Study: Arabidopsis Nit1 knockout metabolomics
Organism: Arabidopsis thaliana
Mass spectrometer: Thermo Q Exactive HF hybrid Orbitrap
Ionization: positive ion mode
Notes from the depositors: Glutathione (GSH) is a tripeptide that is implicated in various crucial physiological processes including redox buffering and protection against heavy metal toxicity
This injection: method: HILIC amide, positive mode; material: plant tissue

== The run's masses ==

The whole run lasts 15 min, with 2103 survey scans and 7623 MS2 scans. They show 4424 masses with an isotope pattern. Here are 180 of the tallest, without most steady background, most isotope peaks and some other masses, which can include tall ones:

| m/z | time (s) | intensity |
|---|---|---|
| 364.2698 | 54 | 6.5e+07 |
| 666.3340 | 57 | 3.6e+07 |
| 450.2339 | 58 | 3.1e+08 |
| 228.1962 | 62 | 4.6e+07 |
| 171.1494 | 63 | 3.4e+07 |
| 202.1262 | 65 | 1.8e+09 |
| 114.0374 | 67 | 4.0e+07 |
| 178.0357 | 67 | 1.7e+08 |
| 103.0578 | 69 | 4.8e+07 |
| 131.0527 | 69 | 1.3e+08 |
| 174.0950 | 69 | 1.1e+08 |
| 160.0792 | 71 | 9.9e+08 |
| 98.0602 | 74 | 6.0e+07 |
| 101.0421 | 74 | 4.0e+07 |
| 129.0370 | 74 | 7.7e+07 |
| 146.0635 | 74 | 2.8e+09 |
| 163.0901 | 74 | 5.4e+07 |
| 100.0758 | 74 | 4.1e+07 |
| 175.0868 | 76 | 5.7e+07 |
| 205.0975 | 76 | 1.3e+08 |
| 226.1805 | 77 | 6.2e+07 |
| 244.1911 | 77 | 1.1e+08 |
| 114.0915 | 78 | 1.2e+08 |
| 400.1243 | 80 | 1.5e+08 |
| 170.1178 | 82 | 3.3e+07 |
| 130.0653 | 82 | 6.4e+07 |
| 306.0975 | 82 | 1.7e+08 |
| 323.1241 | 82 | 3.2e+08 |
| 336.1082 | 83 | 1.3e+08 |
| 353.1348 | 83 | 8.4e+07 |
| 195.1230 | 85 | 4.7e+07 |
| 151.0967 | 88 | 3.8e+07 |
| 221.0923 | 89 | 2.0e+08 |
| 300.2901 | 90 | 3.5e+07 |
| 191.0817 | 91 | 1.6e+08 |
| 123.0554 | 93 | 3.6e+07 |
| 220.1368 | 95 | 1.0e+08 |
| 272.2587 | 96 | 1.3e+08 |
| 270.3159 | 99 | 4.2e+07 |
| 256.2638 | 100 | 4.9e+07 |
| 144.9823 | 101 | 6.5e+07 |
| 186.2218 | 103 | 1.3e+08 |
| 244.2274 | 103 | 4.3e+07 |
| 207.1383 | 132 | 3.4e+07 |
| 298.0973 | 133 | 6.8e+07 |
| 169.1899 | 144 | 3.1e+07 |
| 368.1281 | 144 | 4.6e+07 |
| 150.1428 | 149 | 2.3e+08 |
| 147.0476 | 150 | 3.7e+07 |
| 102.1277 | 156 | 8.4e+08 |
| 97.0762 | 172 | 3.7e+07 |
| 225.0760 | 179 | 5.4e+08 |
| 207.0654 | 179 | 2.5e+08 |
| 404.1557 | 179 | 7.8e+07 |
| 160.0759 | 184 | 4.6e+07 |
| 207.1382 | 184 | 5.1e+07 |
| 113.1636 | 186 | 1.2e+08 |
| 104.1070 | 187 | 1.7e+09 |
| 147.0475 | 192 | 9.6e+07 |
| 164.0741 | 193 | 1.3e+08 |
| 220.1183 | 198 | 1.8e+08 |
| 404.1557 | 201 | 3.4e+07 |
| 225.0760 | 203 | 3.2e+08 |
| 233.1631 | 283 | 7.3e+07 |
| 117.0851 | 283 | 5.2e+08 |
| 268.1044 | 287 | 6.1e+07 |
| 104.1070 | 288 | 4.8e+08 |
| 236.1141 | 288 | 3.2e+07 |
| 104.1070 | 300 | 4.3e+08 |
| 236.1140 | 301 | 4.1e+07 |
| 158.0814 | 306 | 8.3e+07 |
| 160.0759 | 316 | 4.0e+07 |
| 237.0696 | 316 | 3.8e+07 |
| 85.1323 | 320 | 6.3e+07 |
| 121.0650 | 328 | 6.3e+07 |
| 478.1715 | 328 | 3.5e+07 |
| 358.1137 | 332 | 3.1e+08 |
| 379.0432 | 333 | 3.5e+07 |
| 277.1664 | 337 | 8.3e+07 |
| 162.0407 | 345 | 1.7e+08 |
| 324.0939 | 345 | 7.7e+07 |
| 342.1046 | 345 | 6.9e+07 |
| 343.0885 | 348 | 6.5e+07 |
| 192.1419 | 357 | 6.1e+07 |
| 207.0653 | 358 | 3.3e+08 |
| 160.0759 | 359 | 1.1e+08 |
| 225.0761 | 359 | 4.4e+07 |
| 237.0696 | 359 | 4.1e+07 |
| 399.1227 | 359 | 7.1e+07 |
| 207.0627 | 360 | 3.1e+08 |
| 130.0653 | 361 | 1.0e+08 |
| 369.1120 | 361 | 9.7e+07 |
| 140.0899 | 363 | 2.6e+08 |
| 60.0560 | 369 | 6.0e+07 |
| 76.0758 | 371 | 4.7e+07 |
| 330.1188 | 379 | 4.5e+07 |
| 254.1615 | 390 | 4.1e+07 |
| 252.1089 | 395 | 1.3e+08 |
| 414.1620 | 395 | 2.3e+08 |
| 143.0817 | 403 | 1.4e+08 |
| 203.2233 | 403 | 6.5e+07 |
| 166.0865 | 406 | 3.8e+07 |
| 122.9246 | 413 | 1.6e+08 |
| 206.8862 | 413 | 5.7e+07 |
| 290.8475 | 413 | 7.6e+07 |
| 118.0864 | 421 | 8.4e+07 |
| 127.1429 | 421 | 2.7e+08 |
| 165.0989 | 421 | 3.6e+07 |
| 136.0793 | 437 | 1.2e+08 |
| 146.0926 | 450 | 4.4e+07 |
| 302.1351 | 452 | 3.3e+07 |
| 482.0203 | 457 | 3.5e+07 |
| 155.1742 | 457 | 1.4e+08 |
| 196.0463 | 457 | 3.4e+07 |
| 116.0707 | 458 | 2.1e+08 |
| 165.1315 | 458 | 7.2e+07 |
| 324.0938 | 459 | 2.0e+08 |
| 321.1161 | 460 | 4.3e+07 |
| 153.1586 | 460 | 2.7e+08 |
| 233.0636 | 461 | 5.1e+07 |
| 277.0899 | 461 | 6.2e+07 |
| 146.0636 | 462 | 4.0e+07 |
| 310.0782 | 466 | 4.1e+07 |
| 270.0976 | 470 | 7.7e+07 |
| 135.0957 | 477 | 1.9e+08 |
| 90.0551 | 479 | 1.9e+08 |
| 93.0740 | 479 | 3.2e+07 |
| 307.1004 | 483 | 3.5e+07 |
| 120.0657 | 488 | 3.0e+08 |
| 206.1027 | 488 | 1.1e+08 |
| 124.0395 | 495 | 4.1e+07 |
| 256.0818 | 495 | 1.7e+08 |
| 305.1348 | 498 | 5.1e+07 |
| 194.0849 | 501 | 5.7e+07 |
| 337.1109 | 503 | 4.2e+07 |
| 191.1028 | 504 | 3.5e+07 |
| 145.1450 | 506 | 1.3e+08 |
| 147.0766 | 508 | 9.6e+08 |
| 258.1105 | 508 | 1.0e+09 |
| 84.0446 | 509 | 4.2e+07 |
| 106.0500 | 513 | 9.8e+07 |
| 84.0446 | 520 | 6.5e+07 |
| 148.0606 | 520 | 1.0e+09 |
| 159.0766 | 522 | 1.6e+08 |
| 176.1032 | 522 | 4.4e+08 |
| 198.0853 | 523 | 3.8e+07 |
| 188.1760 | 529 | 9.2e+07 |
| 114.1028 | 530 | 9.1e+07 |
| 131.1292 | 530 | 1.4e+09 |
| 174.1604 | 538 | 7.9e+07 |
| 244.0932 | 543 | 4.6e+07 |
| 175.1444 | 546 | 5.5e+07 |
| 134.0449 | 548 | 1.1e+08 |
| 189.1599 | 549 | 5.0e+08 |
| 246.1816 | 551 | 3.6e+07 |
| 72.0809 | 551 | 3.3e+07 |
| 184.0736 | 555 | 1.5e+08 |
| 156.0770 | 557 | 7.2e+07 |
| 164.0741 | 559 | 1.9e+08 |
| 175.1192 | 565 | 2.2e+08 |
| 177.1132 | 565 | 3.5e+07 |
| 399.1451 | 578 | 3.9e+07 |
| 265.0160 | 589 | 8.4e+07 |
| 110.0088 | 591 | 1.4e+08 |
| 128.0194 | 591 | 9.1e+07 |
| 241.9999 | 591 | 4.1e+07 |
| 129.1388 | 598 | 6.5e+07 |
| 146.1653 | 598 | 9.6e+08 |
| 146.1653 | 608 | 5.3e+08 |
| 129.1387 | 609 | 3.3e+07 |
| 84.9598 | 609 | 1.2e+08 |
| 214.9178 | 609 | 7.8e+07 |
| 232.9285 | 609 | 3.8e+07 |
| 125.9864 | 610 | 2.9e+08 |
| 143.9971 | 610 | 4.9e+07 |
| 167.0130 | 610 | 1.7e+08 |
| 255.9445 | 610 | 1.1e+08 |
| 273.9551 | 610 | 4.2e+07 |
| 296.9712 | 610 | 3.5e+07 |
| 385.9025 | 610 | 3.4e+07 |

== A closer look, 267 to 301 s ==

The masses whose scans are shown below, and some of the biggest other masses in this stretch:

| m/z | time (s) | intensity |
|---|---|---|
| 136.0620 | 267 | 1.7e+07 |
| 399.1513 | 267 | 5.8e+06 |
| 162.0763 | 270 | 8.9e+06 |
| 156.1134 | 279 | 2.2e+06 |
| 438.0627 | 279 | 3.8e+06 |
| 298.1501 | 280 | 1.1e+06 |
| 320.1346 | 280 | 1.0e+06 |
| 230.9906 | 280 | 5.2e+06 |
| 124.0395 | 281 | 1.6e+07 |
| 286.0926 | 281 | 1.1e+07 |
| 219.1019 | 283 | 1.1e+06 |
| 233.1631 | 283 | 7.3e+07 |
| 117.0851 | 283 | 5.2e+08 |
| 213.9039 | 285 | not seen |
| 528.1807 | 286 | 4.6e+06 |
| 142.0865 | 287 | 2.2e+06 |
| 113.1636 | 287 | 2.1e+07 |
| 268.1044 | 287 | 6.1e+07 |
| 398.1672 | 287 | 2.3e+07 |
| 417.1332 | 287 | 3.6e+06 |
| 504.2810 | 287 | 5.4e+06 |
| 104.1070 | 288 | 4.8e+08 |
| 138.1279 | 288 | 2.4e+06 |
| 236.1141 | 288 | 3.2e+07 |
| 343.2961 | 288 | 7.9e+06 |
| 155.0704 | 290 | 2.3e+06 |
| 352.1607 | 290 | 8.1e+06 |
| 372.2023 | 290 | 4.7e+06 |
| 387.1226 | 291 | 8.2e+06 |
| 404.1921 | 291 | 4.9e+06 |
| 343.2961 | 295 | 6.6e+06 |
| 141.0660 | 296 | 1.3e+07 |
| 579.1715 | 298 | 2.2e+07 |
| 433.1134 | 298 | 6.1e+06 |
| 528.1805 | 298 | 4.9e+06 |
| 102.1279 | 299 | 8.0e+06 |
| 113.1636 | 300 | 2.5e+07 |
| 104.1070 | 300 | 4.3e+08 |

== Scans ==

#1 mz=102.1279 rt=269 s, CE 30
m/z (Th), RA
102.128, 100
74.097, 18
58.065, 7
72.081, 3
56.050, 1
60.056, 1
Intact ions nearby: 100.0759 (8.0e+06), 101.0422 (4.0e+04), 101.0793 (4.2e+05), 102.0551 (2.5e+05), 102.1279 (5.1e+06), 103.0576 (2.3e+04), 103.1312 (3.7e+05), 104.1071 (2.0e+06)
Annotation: C6H16N+; most likely C6H15N as [M+H]+. No structure assigned. Class: Organonitrogen compounds.
Possible structures for C6H15N [M+H]+ (probability): 0.45 Triethylamine, CCN(CC)CC; 0.55 not listed
Peaks: 58.065: C3H8N+ (C3H8 lost); 72.081: C4H10N+ (C2H6 lost); 74.097: C4H12N+ (C2H4 lost); 102.128: C6H16N+ (precursor)

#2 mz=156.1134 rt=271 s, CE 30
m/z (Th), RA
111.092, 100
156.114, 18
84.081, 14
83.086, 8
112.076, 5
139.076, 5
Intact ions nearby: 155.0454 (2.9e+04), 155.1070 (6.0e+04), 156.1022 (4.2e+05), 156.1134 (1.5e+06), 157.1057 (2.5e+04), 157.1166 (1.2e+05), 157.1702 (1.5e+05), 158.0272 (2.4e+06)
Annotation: C7H14N3O+; most likely C7H13N3O as [M+H]+. No structure assigned. Class: Carboxylic acids and derivatives.
Peaks: 83.086: C6H11+ (CH3N3O lost); 84.081: C5H10N+ (C2H4N2O lost); 111.092: C6H11N2+ (CH3NO lost); 112.076: C6H10NO+ (CH4N2 lost); 156.114: C7H14N3O+ (precursor)

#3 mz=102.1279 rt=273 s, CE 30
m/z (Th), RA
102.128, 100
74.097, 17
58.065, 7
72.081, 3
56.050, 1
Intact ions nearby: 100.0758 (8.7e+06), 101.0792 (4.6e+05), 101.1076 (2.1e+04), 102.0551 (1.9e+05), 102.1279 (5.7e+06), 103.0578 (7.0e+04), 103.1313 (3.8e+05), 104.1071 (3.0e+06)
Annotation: C6H16N+; most likely C6H15N as [M+H]+. No structure assigned. Class: Organonitrogen compounds.
Possible structures for C6H15N [M+H]+ (probability): 0.45 Triethylamine, CCN(CC)CC; 0.55 not listed
Peaks: 58.065: C3H8N+ (C3H8 lost); 72.081: C4H10N+ (C2H6 lost); 74.097: C4H12N+ (C2H4 lost); 102.128: C6H16N+ (precursor)

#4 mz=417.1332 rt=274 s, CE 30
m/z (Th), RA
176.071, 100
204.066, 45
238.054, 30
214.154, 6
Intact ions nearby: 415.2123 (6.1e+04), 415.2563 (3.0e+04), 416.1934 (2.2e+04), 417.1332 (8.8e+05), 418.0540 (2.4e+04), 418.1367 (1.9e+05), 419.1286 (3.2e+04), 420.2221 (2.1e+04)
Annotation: C17H25N2O8S+; most likely C17H21NO8S as [M+NH4]+. No structure assigned.
Peaks: 176.071: C10H10NO2+; 204.066: C11H10NO3+; 238.054: C11H12NO3S+

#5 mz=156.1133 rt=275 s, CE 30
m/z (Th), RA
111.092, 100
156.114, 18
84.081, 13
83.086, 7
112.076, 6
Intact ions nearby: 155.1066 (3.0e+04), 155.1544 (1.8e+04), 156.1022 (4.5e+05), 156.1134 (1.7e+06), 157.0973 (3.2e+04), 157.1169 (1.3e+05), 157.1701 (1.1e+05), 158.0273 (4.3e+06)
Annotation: C7H14N3O+; most likely C7H13N3O as [M+H]+. No structure assigned. Class: Carboxylic acids and derivatives.
Peaks: 83.086: C6H11+ (CH3N3O lost); 84.081: C5H10N+ (C2H4N2O lost); 111.092: C6H11N2+ (CH3NO lost); 112.076: C6H10NO+ (CH4N2 lost); 156.114: C7H14N3O+ (precursor)

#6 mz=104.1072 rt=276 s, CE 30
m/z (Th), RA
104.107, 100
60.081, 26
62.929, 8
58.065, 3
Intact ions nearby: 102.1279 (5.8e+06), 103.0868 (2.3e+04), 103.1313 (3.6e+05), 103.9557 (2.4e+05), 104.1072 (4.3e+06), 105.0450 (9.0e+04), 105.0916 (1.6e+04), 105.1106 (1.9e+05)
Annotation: Choline, C[N+](C)(C)CCO; C5H14NO, [M]+. No standard was run. Class: Organonitrogen compounds.
Possible structures for C5H14NO [M]+ (probability): 0.91 Choline, C[N+](C)(C)CCO; 0.09 not listed
Peaks: 58.065: C3H8N+ dimethyliminium; 60.081: C3H10N+ protonated trimethylamine; 104.107: C5H14NO+ (precursor)

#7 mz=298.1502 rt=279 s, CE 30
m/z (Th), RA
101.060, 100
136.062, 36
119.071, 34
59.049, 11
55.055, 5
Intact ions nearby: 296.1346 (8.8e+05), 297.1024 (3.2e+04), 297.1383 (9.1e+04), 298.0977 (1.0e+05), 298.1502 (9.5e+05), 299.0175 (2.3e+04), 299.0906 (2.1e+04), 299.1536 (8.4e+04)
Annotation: C11H24NO8+; most likely C11H20O8 as [M+NH4]+. No structure assigned.
Peaks: 55.055: C4H7+; 59.049: C3H7O+; 101.060: C5H9O2+; 119.071: C5H11O3+

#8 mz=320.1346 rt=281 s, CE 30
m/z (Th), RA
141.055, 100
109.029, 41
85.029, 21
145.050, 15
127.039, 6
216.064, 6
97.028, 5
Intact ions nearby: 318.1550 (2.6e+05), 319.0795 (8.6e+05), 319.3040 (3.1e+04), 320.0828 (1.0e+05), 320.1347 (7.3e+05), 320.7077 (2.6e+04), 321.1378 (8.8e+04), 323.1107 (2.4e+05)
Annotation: C13H22NO8+; most likely C13H18O8 as [M+NH4]+. No structure assigned. Class: Organooxygen compounds.
Possible structures for C13H18O8 [M+NH4]+ (probability): 0.26 Methoxybenzenediol + O-Hex, COc1cc(O)ccc1OC1OC(CO)C(O)C(O)C1O; 0.13 COc1cc(O)cc(OC2OC(CO)C(O)C(O)C2O)c1; 0.12 Tachioside, COc1cc(OC2OC(CO)C(O)C(O)C2O)ccc1O; 0.07 COc1ccc(O)c(OC2OC(CO)C(O)C(O)C2O)c1; 0.06 COc1c(O)cccc1OC1OC(CO)C(O)C(O)C1O; 0.36 not listed
Peaks: 85.029: C4H5O2+; 97.028: C5H5O2+; 109.029: C6H5O2+; 127.039: C6H7O3+; 141.055: C7H9O3+; 145.050: C6H9O4+

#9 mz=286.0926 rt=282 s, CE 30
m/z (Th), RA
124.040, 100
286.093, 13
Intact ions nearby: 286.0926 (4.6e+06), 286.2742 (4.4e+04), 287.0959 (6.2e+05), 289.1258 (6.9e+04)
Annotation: The ion is C12H16NO7+.
Possible structures (probability): 0.15 N-Glucosylnicotinate, O=C(O)c1ccc[n+](C2OC(CO)C(O)C(O)C2O)c1 as [M]+; 0.07 O=CC(O)C(O)C(O)C(O)COC(=O)c1ccncc1 as [M+H]+; 0.04 Buchananine, O=C(OCC1OC(O)C(O)C(O)C1O)c1cccnc1 as [M+H]+; 0.74 not listed
Peaks: 124.040: C6H6NO2+; 286.093: C12H16NO7+ (precursor)

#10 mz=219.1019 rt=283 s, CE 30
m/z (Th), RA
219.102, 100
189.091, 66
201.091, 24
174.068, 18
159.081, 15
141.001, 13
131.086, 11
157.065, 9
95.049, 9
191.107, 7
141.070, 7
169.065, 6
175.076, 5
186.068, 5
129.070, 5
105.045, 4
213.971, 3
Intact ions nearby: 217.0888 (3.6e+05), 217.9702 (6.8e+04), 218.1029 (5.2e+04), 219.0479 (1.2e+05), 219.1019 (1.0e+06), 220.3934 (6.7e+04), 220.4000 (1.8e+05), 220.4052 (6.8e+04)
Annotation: The ion is C13H15O3+.
Peaks: 95.049: C6H7O+; 129.070: C10H9+ (C3H6O3 lost); 131.086: C10H11+ (C3H4O3 lost); 141.070: C11H9+ (C2H6O3 lost); 157.065: C11H9O+ (C2H6O2 lost); 159.081: C11H11O+ (C2H4O2 lost); 169.065: C12H9O+; 174.068: C11H10O2+•; 175.076: C11H11O2+ (C2H4O lost); 189.091: C12H13O2+ (CH2O lost); 191.107: C12H15O2+ (CO lost); 201.091: C13H13O2+ (H2O lost); 219.102: C13H15O3+ (precursor)

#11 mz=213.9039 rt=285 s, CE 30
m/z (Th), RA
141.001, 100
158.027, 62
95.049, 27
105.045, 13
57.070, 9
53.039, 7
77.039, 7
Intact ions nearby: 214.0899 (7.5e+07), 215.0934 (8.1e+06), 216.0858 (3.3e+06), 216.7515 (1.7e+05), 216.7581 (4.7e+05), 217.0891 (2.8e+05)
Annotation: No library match. No formula scored well.

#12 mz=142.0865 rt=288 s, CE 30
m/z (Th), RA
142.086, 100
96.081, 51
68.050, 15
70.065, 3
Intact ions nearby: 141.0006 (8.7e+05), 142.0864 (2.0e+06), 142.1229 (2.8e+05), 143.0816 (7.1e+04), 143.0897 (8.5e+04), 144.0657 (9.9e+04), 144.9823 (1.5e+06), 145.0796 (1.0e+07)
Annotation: The ion is C7H12NO2+. Class: Carboxylic acids and derivatives.
Peaks: 68.050: C4H6N+ (C3H6O2 lost); 70.065: C4H8N+ (C3H4O2 lost); 96.081: C6H10N+ (CH2O2 lost); 142.086: C7H12NO2+ (precursor)

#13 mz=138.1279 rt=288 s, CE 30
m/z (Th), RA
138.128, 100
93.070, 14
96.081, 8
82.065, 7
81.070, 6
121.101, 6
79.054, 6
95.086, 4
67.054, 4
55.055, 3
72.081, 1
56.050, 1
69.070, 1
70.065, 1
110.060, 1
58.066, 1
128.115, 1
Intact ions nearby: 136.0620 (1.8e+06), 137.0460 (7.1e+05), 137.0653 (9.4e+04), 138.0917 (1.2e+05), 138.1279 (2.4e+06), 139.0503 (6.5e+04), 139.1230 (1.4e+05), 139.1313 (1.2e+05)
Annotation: The ion is C9H16N+.
Peaks: 55.055: C4H7+ (C5H9N lost); 56.050: C3H6N+ (C6H10 lost); 58.066: C3H8N+ (C6H8 lost); 67.054: C5H7+ (C4H9N lost); 69.070: C5H9+ (C4H7N lost); 70.065: C4H8N+ (C5H8 lost); 72.081: C4H10N+ (C5H6 lost); 79.054: C6H7+ (C3H9N lost); 81.070: C6H9+ (C3H7N lost); 82.065: C5H8N+ (C4H8 lost); 93.070: C7H9+ (C2H7N lost); 95.086: C7H11+ (C2H5N lost); 96.081: C6H10N+ (C3H6 lost); 121.101: C9H13+ (NH3 lost); 138.128: C9H16N+ (precursor)

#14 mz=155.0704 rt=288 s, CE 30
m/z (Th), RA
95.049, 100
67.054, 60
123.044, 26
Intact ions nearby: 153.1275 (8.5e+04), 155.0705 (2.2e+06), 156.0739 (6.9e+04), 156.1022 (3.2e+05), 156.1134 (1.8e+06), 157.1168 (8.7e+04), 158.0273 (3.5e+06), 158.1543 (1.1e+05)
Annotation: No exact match. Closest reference: Vanylglycol, COc1cc(C(O)CO)ccc1O ([M+H-H2O]+ 167.0703), shifted by -12.0000 (-C). (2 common, 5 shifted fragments) Ion formula C8H11O3+. Treat the relationship as a lead only.
Peaks: 67.054: C5H7+ (C3H4O3 lost); 95.049: C6H7O+ (C2H4O2 lost); 123.044: C7H7O2+ (CH4O lost)

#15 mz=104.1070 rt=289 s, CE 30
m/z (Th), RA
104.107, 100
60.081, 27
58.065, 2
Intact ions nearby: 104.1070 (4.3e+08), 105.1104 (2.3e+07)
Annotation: Choline, C[N+](C)(C)CCO; C5H14NO, [M]+. No standard was run. Class: Organonitrogen compounds.
Possible structures for C5H14NO [M]+ (probability): 0.93 Choline, C[N+](C)(C)CCO; 0.07 not listed
Peaks: 58.065: C3H8N+ dimethyliminium; 60.081: C3H10N+ protonated trimethylamine; 104.107: C5H14NO+ (precursor)

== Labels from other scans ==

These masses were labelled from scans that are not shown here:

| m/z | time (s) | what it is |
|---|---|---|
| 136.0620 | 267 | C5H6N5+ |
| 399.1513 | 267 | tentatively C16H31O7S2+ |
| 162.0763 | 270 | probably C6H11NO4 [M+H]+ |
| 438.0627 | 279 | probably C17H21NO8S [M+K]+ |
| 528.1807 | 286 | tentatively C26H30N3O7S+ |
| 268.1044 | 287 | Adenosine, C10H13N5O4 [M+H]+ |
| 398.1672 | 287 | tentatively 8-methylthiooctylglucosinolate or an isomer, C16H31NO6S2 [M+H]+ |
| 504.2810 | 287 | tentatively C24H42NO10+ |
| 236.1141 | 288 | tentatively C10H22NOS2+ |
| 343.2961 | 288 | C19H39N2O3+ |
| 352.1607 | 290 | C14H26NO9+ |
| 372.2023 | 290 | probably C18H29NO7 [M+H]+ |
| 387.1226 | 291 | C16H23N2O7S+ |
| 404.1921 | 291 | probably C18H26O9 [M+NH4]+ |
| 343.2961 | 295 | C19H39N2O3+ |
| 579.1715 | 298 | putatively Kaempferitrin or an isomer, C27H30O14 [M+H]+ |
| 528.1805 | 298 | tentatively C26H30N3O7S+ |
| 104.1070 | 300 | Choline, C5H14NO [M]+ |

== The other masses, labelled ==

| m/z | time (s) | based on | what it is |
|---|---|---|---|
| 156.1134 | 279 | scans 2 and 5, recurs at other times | probably C7H13N3O [M+H]+ (perhaps background, or a peak's tail) |
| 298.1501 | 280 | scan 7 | probably C11H20O8 [M+NH4]+ |
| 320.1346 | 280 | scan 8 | probably C13H18O8 [M+NH4]+ |
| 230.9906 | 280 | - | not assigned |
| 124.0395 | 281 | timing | probably an in-source fragment of the molecule that gives 286.0926 (C12H16NO7+) |
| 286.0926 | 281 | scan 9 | C12H16NO7+ |
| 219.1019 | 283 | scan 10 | C13H15O3+ |
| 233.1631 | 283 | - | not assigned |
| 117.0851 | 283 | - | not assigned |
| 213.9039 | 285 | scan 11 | not assigned |
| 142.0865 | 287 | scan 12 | C7H12NO2+ |
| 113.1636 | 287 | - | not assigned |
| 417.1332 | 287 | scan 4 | probably C17H21NO8S [M+NH4]+ |
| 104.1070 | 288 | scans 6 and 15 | Choline, C5H14NO [M]+ |
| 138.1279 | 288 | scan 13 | C9H16N+ |
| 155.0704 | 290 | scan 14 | C8H11O3+ |
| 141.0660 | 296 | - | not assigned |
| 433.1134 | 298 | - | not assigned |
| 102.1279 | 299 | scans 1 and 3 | probably C6H15N [M+H]+ |
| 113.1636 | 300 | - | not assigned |